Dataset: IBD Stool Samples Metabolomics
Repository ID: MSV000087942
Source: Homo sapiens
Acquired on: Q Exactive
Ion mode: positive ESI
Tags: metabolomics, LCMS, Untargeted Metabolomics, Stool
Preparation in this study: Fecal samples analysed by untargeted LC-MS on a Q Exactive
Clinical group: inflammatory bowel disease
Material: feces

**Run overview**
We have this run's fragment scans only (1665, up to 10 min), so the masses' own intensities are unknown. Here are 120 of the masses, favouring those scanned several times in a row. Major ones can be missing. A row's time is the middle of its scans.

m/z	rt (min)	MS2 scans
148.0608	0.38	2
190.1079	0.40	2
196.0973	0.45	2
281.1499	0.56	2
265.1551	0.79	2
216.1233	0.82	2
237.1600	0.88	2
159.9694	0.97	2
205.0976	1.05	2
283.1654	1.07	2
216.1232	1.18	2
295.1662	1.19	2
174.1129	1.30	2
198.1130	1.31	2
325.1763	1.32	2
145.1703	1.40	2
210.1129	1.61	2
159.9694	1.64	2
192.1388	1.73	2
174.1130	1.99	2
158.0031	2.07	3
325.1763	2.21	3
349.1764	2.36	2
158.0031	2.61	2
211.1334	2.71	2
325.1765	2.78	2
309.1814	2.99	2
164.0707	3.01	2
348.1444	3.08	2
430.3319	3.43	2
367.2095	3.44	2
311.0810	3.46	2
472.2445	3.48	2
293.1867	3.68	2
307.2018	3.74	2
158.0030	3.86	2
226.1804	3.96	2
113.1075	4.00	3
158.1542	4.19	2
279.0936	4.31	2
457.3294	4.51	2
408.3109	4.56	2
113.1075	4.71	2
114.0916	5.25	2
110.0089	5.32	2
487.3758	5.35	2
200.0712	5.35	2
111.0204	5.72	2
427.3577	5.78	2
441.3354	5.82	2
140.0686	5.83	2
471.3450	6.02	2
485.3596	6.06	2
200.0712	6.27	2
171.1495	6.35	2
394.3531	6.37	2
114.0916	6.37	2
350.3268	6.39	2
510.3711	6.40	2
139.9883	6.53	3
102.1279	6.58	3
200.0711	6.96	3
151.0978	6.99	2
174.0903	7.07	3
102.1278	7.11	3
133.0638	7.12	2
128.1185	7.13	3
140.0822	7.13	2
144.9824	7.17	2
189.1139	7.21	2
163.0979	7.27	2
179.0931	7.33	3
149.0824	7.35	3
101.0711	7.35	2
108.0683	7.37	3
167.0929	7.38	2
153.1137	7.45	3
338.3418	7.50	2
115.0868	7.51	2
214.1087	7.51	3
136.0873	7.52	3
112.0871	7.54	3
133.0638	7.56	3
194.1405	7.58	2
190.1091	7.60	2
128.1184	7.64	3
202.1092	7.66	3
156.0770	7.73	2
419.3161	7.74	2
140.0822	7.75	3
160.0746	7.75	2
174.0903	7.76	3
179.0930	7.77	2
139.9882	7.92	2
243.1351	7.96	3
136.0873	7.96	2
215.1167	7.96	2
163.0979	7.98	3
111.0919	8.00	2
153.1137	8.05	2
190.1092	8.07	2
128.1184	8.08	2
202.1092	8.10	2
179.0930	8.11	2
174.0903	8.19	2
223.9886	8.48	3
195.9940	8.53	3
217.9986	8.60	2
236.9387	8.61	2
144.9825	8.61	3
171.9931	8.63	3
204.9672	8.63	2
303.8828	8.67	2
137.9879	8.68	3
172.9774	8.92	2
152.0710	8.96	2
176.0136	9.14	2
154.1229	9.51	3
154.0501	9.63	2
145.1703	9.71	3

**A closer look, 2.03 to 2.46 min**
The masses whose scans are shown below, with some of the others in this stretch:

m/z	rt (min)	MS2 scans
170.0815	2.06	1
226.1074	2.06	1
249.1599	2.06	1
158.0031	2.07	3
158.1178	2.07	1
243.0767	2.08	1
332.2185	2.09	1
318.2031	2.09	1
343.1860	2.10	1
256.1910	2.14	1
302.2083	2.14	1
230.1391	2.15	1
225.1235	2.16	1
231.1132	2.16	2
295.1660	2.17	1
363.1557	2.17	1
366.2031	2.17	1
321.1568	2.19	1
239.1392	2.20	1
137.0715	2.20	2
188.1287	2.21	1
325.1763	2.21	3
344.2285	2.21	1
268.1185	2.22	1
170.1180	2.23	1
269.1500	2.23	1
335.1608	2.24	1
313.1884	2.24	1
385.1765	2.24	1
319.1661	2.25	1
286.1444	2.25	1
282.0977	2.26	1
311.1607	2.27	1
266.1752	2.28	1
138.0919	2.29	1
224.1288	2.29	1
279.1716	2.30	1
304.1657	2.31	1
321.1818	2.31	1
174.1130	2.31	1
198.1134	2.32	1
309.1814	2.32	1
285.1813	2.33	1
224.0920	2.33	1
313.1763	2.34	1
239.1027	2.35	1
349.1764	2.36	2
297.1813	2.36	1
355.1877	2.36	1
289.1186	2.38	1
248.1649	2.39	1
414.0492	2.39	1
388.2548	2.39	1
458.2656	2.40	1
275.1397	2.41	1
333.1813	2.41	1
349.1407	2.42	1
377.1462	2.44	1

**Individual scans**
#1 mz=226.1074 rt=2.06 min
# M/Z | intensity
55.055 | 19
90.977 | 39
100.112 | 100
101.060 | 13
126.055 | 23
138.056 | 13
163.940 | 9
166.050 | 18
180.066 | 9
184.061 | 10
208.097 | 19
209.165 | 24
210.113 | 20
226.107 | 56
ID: Composition C11H16NO4+; not identified further.

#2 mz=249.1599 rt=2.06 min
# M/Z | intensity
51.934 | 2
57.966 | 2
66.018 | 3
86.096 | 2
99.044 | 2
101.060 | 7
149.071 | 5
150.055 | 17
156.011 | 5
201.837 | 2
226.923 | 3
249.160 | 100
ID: Tentative composition C14H21N2O2+.
Annotated peaks: 86.096 = C5H12N+ | 99.044 = C5H7O2+ | 101.060 = C5H9O2+ | 149.071 = C8H9N2O+ | 150.055 = C8H8NO2+ loss of C6H13N | 249.160 = C14H21N2O2+ precursor

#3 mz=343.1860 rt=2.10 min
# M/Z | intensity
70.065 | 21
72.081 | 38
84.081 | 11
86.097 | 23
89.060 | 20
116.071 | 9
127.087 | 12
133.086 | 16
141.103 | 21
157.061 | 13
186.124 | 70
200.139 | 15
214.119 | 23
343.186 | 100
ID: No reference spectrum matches. No formula scored well. Small ions: 157.061 C6H9N2O3+, 141.103 C7H13N2O+, 133.086 C6H13O3+, 127.087 C6H11N2O+, 116.071 C5H10NO2+, 89.060 C4H9O2+, 86.097 C5H12N+, 84.081 C5H10N+, 72.081 C4H10N+, 70.065 C4H8N+.

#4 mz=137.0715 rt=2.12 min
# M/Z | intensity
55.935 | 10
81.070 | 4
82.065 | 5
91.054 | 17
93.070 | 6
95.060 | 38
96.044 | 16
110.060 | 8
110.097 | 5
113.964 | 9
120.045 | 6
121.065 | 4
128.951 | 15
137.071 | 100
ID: Composition C7H9N2O+; not identified further.
Annotated peaks: 81.070 = C6H9+ loss of CN2O | 82.065 = C5H8N+ loss of C2HNO | 95.060 = C5H7N2+ loss of C2H2O | 96.044 = C5H6NO+ loss of C2H3N | 110.060 = C6H8NO+ loss of HCN | 120.045 = C7H6NO+ loss of NH3 | 137.071 = C7H9N2O+ precursor

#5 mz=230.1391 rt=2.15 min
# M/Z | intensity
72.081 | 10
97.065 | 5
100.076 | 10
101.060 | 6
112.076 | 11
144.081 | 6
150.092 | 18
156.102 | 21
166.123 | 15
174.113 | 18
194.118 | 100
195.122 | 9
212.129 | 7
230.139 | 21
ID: Ion C11H20NO4+, likely [M+H]+ of C11H19NO4; structure open. A better scan would help confirm this.
Annotated peaks: 72.081 = C4H10N+ | 97.065 = C6H9O+ | 100.076 = C5H10NO+ | 101.060 = C5H9O2+ | 112.076 = C6H10NO+ | 144.081 = C10H10N+ | 150.092 = C9H12NO+ | 156.102 = C8H14NO2+ loss of C3H6O2 | 166.123 = C10H16NO+ loss of CH2O2 + H2O | 174.113 = C8H16NO3+ loss of C3H4O | 194.118 = C11H16NO2+ loss of 2 H2O | 212.129 = C11H18NO3+ loss of H2O | 230.139 = C11H20NO4+ precursor

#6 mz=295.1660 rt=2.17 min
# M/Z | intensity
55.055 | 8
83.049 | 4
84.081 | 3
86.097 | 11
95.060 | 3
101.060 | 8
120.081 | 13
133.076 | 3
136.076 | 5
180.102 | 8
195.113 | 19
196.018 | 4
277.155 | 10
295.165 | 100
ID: Tentative composition C15H23N2O4+.
Annotated peaks: 55.055 = C4H7+ | 83.049 = C5H7O+ | 84.081 = C5H10N+ | 86.097 = C5H12N+ | 95.060 = C5H7N2+ | 101.060 = C5H9O2+ | 120.081 = C8H10N+ | 133.076 = C8H9N2+ | 136.076 = C8H10NO+ | 180.102 = C10H14NO2+ | 195.113 = C10H15N2O2+ | 277.155 = C15H21N2O3+ loss of H2O | 295.165 = C15H23N2O4+ precursor

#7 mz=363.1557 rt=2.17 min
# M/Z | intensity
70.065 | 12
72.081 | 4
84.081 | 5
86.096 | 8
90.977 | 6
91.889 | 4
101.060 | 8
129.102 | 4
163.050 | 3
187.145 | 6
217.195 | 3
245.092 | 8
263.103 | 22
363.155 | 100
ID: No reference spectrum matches. Candidate ion formulas, none certain: C18H23N2O6+ 0.30. Small ions: 129.102 C6H13N2O+, 101.060 C5H9O2+, 86.096 C5H12N+, 84.081 C5H10N+, 72.081 C4H10N+, 70.065 C4H8N+.

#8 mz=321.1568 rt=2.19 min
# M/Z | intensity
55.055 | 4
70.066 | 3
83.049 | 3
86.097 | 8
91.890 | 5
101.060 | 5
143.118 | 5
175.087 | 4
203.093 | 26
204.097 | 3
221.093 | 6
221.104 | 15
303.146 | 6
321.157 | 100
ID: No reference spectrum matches. Candidate ion formulas, none certain: C15H21N4O4+ 0.48. Losses from the precursor: H2O to 303.146. Small ions: 143.118 C7H15N2O+, 101.060 C5H9O2+, 86.097 C5H12N+, 83.049 C5H7O+, 70.066 C4H8N+, 55.055 C4H7+.

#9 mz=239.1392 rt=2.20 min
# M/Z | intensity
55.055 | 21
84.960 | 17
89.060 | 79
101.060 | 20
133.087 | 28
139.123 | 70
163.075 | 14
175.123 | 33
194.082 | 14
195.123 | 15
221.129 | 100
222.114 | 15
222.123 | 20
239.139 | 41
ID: Composition C12H19N2O3+; not identified further.
Annotated peaks: 55.055 = C4H7+ | 101.060 = C5H9O2+ | 139.123 = C8H15N2+ | 163.075 = C10H11O2+ loss of C2H8N2O | 175.123 = C11H15N2+ loss of CH2O2 + H2O | 194.082 = C10H12NO3+ loss of C2H7N | 221.129 = C12H17N2O2+ loss of H2O | 222.114 = C12H16NO3+ loss of NH3 | 239.139 = C12H19N2O3+ precursor
Candidates for C12H15NO3 [M+NH4]+, with the chance of each: hydrocotarnine, COc1c2c(cc3c1OCO3)CCN(C)C2 0.14 | none of these 0.86

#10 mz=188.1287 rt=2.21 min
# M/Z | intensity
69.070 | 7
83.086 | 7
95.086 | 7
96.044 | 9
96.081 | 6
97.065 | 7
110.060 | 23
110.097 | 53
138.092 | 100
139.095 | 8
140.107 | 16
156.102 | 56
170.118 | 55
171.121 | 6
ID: Ion C9H18NO3+, likely [M+H]+ of C9H17NO3; structure open.
Annotated peaks: 69.070 = C5H9+ | 83.086 = C6H11+ | 95.086 = C7H11+ loss of C2H7NO3 | 96.044 = C5H6NO+ | 96.081 = C6H10N+ loss of C3H8O3 | 97.065 = C6H9O+ loss of C3H9NO2 | 110.060 = C6H8NO+ | 110.097 = C7H12N+ loss of C2H6O3 | 138.092 = C8H12NO+ | 140.107 = C8H14NO+ loss of CH4O2 | 156.102 = C8H14NO2+ loss of CH4O | 170.118 = C9H16NO2+ loss of H2O

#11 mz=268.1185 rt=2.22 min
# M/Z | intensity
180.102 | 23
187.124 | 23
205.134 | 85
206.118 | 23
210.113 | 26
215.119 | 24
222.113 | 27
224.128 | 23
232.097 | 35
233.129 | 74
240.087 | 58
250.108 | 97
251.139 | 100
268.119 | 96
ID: Tentative composition C13H18NO5+.
Annotated peaks: 180.102 = C10H14NO2+ loss of C3H4O3 | 206.118 = C12H16NO2+ loss of CH2O3 | 210.113 = C11H16NO3+ loss of C2H2O2 | 222.113 = C12H16NO3+ loss of CH2O2 | 224.128 = C12H18NO3+ loss of CO2 | 232.097 = C13H14NO3+ loss of 2 H2O | 240.087 = C11H14NO5+ loss of C2H4 | 250.108 = C13H16NO4+ loss of H2O | 268.119 = C13H18NO5+ precursor

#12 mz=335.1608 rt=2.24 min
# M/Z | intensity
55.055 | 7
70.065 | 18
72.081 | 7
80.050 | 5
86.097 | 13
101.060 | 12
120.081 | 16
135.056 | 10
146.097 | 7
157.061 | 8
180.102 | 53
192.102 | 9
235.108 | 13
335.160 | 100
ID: Tentative composition C16H20N6NaO+. Class: Piperidines. A better scan would help confirm this.
Annotated peaks: 55.055 = C4H7+ | 70.065 = C4H8N+ | 72.081 = C4H10N+ | 80.050 = C5H6N+ | 86.097 = C5H12N+ | 120.081 = C8H10N+ | 135.056 = C7H7N2O+ | 146.097 = C10H12N+ | 157.061 = C7H8N3Na+• | 235.108 = C13H14N3Na+• | 335.160 = C16H20N6NaO+ precursor

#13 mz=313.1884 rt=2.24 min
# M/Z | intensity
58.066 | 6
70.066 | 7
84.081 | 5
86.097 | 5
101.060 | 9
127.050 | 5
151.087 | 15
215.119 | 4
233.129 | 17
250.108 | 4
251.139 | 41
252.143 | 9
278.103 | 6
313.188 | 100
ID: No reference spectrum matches. No formula scored well. Small ions: 151.087 C8H11N2O+, 127.050 C5H7N2O2+, 101.060 C5H9O2+, 86.097 C5H12N+, 84.081 C5H10N+, 70.066 C4H8N+, 58.066 C3H8N+.

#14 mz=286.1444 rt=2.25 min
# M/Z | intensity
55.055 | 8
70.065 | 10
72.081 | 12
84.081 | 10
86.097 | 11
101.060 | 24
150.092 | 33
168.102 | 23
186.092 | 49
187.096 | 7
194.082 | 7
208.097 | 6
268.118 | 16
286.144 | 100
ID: Composition C17H20NO3+; not identified further.
Annotated peaks: 55.055 = C4H7+ | 70.065 = C4H8N+ | 72.081 = C4H10N+ | 84.081 = C5H10N+ | 86.097 = C5H12N+ | 101.060 = C5H9O2+ | 150.092 = C9H12NO+ | 168.102 = C9H14NO2+ | 186.092 = C12H12NO+ | 194.082 = C10H12NO3+ loss of C7H8 | 208.097 = C11H14NO3+ loss of C6H6 | 286.144 = C17H20NO3+ precursor

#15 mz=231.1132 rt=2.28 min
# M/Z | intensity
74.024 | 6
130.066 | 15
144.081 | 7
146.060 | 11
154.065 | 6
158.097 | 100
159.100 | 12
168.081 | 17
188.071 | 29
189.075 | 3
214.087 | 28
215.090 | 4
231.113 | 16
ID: Level 2: Tetrahydroharman-3-carboxylic acid | C13H14N2O2 | [M+H]+ | CC1NC(C(=O)O)Cc2c1[nH]c1ccccc21. (Harmala alkaloids).
Annotated peaks: 74.024 = C2H4NO2+ | 130.066 = C9H8N+ indolylmethyl (quinolinium) | 144.081 = C10H10N+ loss of C3H5NO2 | 146.060 = C9H8NO+ loss of C4H7NO | 154.065 = C11H8N+ loss of C2H7NO2 | 158.097 = C11H12N+ loss of C2H3NO2 | 168.081 = C12H10N+ loss of CH5NO2 | 188.071 = C11H10NO2+ loss of C2H5N | 214.087 = C13H12NO2+ loss of NH3 | 231.113 = C13H15N2O2+ precursor

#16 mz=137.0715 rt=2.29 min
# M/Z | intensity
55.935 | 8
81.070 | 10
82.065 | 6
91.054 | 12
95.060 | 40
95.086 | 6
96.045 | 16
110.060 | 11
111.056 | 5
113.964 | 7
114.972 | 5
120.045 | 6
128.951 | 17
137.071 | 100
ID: Composition C7H9N2O+; not identified further.
Annotated peaks: 81.070 = C6H9+ loss of CN2O | 82.065 = C5H8N+ loss of C2HNO | 95.060 = C5H7N2+ loss of C2H2O | 96.045 = C5H6NO+ loss of C2H3N | 110.060 = C6H8NO+ loss of HCN | 111.056 = C5H7N2O+ loss of C2H2 | 120.045 = C7H6NO+ loss of NH3 | 137.071 = C7H9N2O+ precursor

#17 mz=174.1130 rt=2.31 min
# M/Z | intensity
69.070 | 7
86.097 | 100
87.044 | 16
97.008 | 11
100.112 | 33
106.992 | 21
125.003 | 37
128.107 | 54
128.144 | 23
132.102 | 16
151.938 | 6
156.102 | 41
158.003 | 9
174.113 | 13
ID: Ion C8H16NO3+, likely [M+H]+ of C8H15NO3; structure open.
Annotated peaks: 69.070 = C5H9+ | 86.097 = C5H12N+ loss of C3H4O3 | 87.044 = C4H7O2+ loss of C4H9NO | 100.112 = C6H14N+ loss of C2H2O3 | 128.107 = C7H14NO+ loss of CH2O2 | 132.102 = C6H14NO2+ loss of C2H2O | 156.102 = C8H14NO2+ loss of H2O | 174.113 = C8H16NO3+ precursor
Candidates for C8H15NO3 [M+H]+, with the chance of each: N-acetyl-l-leucine, CC(=O)NC(CC(C)C)C(=O)O 0.08 | acetyl (2S,3S)-2-amino-3-methylpentanoate, CCC(C)C(N)C(=O)OC(C)=O 0.04 | N-Acetyl-allo-isoleucine, CCC(C)C(NC(C)=O)C(=O)O 0.04 | N-acetyl-d-norleucine, CCCCC(NC(C)=O)C(=O)O 0.03 | none of these 0.81

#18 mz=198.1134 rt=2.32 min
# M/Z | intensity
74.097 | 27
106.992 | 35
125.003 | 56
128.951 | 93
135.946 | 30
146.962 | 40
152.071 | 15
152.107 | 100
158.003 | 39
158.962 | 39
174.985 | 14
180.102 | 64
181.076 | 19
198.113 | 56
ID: Ion C10H16NO3+, likely [M+H]+ of C10H15NO3; structure open. Some main peaks are unassigned, so the spectrum may be mixed.

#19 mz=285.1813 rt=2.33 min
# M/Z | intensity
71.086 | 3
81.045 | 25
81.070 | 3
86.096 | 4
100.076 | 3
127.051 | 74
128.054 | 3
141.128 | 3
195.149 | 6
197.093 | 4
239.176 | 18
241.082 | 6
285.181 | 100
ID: Tentative composition C14H25N2O4+.
Annotated peaks: 81.045 = C4H5N2+ | 86.096 = C5H12N+ | 127.051 = C5H7N2O2+ | 195.149 = C11H19N2O+ loss of C3H6O3 | 197.093 = C9H13N2O3+ loss of C5H12O | 239.176 = C13H23N2O2+ loss of CH2O2 | 285.181 = C14H25N2O4+ precursor

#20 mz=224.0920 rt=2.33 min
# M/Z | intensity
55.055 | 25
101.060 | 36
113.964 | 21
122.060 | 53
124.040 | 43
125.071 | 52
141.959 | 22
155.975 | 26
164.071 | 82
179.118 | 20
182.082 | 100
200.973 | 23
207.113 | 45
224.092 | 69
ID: Ion C11H14NO4+, likely [M+H]+ of C11H13NO4; structure open.
Annotated peaks: 55.055 = C4H7+ | 101.060 = C5H9O2+ | 122.060 = C7H8NO+ | 124.040 = C6H6NO2+ | 164.071 = C9H10NO2+ loss of C2H4O2 | 182.082 = C9H12NO3+ loss of C2H2O | 224.092 = C11H14NO4+ precursor

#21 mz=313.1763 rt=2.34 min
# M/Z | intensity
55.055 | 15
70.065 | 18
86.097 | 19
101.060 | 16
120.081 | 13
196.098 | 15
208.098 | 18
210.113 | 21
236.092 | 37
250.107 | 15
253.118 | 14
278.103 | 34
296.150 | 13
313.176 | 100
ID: Tentative composition C15H25N2O5+.
Annotated peaks: 55.055 = C4H7+ | 70.065 = C4H8N+ | 86.097 = C5H12N+ | 101.060 = C5H9O2+ | 120.081 = C8H10N+ | 196.098 = C10H14NO3+ | 208.098 = C11H14NO3+ | 210.113 = C11H16NO3+ | 236.092 = C12H14NO4+ | 253.118 = C12H17N2O4+ loss of C3H8O | 296.150 = C15H22NO5+ loss of NH3 | 313.176 = C15H25N2O5+ precursor

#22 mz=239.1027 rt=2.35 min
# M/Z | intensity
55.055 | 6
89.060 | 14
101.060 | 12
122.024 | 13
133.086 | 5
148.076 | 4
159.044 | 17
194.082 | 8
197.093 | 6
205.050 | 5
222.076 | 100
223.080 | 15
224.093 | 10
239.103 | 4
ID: Composition C11H15N2O4+; not identified further.
Annotated peaks: 55.055 = C4H7+ | 89.060 = C4H9O2+ | 101.060 = C5H9O2+ | 122.024 = C6H4NO2+ | 148.076 = C9H10NO+ loss of C2H5NO3 | 159.044 = C10H7O2+ | 194.082 = C10H12NO3+ loss of CH3NO | 197.093 = C9H13N2O3+ loss of C2H2O | 222.076 = C11H12NO4+ loss of NH3 | 239.103 = C11H15N2O4+ precursor

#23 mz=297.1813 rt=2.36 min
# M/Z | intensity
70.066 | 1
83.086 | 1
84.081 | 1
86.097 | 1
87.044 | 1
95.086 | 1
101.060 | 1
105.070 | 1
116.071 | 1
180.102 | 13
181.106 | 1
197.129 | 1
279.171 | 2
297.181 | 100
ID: Composition C15H25N2O4+; not identified further.
Annotated peaks: 70.066 = C4H8N+ | 83.086 = C6H11+ | 84.081 = C5H10N+ | 86.097 = C5H12N+ | 87.044 = C4H7O2+ | 95.086 = C7H11+ | 101.060 = C5H9O2+ | 105.070 = C8H9+ | 116.071 = C5H10NO2+ | 180.102 = C10H14NO2+ | 197.129 = C10H17N2O2+ | 279.171 = C15H23N2O3+ loss of H2O | 297.181 = C15H25N2O4+ precursor

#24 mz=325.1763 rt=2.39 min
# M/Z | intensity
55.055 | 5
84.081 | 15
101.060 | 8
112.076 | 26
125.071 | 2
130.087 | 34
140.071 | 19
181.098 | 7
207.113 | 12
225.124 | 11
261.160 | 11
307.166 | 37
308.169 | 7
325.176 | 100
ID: Composition C16H25N2O5+; not identified further.
Annotated peaks: 55.055 = C4H7+ | 84.081 = C5H10N+ | 101.060 = C5H9O2+ | 112.076 = C6H10NO+ | 125.071 = C6H9N2O+ | 130.087 = C6H12NO2+ | 140.071 = C7H10NO2+ | 181.098 = C9H13N2O2+ | 207.113 = C11H15N2O2+ | 225.124 = C11H17N2O3+ | 261.160 = C15H21N2O2+ loss of CH2O2 + H2O | 307.166 = C16H23N2O4+ loss of H2O | 325.176 = C16H25N2O5+ precursor

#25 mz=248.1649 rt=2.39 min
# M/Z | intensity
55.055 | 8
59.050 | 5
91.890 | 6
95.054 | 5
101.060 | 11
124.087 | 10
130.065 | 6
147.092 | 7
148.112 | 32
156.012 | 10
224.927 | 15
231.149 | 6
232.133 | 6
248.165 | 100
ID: Composition C15H22NO2+; not identified further.

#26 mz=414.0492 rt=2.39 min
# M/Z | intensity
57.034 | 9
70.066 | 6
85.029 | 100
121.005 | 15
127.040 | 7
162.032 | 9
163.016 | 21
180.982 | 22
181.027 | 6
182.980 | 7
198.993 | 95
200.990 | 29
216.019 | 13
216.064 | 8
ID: Composition C12H23Cl3NO8+; not identified further. Class: Organooxygen compounds.
Annotated peaks: 57.034 = C3H5O+ | 85.029 = C4H5O2+ | 121.005 = C4H6ClO2+ | 127.040 = C6H7O3+ | 162.032 = C6H9ClNO2+ | 163.016 = C6H8ClO3+ | 180.982 = C6H7Cl2O2+ | 181.027 = C6H10ClO4+ | 198.993 = C6H9Cl2O3+ | 216.019 = C6H12Cl2NO3+ | 216.064 = C6H15ClNO5+

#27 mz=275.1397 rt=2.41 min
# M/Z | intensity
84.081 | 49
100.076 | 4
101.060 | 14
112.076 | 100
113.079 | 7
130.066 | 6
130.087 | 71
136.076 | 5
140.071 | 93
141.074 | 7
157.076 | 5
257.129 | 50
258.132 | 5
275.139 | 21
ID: Ion C15H19N2O3+, likely [M+H]+ of C15H18N2O3; structure open.
Annotated peaks: 84.081 = C5H10N+ | 100.076 = C5H10NO+ | 101.060 = C5H9O2+ | 112.076 = C6H10NO+ | 130.066 = C9H8N+ | 130.087 = C6H12NO2+ | 136.076 = C8H10NO+ | 140.071 = C7H10NO2+ | 157.076 = C10H9N2+ | 257.129 = C15H17N2O2+ loss of H2O | 275.139 = C15H19N2O3+ precursor
Candidates for C15H18N2O3 [M+H]+, with the chance of each: O=C(O)CCCCNCC(=O)c1c[nH]c2ccccc12 (in silico) 0.10 | none of these 0.90

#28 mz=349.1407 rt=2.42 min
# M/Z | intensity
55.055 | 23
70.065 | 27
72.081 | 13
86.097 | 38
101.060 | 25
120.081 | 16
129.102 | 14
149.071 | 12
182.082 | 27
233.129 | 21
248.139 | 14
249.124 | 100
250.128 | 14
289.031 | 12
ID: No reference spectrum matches. Candidate ion formulas, none certain: C17H21N2O6+ 0.50. Top candidate: [M+H]+ of C17H20N2O6. Assuming C17H21N2O6+: peaks explained: 249.124 C13H17N2O3+, 233.129 C13H17N2O2+, 182.082 C9H12NO3+, 149.071 C8H9N2O+, 129.102 C6H13N2O+, 120.081 C8H10N+, 101.060 C5H9O2+, 86.097 C5H12N+, 72.081 C4H10N+, 70.065 C4H8N+, 55.055 C4H7+.

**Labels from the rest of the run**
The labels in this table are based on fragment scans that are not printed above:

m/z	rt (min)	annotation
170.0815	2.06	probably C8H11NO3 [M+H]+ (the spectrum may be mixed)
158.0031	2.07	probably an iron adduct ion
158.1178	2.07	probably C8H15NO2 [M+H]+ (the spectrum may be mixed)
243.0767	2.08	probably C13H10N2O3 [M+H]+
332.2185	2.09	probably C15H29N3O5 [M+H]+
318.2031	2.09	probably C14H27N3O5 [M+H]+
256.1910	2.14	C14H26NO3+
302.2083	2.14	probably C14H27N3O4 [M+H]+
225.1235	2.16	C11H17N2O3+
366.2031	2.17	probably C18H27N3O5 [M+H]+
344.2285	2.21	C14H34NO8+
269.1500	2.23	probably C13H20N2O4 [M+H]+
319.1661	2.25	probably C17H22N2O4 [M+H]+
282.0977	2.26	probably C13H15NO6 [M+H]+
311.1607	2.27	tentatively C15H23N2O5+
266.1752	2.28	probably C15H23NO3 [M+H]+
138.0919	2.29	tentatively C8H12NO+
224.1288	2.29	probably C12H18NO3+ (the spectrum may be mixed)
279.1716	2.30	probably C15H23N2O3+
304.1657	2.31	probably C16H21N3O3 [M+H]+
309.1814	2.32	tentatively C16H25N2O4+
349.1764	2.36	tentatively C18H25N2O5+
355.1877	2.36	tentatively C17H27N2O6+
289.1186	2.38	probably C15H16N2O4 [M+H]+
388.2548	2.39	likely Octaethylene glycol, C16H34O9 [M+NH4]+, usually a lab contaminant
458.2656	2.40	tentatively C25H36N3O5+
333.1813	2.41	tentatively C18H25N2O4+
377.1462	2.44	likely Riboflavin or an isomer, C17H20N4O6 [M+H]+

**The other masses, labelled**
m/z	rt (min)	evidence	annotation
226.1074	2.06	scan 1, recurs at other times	probably C11H16NO4+ (perhaps background, or a peak's tail)
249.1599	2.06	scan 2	tentatively C14H21N2O2+
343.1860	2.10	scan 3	no label
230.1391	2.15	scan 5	probably C11H19NO4 [M+H]+
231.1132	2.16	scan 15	putatively Tetrahydroharman-3-carboxylic acid, C13H14N2O2 [M+H]+
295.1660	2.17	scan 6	tentatively C15H23N2O4+
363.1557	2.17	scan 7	no label
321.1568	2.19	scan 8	no label
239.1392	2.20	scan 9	C12H19N2O3+
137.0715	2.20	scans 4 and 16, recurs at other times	C7H9N2O+ (perhaps background, or a peak's tail)
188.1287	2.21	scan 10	probably C9H17NO3 [M+H]+
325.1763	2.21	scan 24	C16H25N2O5+
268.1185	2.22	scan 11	tentatively C13H18NO5+
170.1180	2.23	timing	probably [M+H-H2O]+ of the molecule that gives 188.1287 (C9H17NO3)
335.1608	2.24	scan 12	tentatively C16H20N6NaO+
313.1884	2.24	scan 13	no label
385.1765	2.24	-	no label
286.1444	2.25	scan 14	C17H20NO3+
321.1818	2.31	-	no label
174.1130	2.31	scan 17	probably C8H15NO3 [M+H]+
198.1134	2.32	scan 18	probably C10H15NO3 [M+H]+ (the spectrum may be mixed)
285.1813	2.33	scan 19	tentatively C14H25N2O4+
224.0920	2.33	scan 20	probably C11H13NO4 [M+H]+
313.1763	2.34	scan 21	tentatively C15H25N2O5+
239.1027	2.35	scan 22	C11H15N2O4+
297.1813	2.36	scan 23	C15H25N2O4+
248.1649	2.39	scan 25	probably C15H22NO2+
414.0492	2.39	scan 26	C12H23Cl3NO8+
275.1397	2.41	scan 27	probably C15H18N2O3 [M+H]+
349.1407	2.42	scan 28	no label

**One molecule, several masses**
- At 2.21 min, 2 masses probably come from one molecule, C9H17NO3: 188.1287 [M+H]+ and 170.1180 [M+H-H2O]+.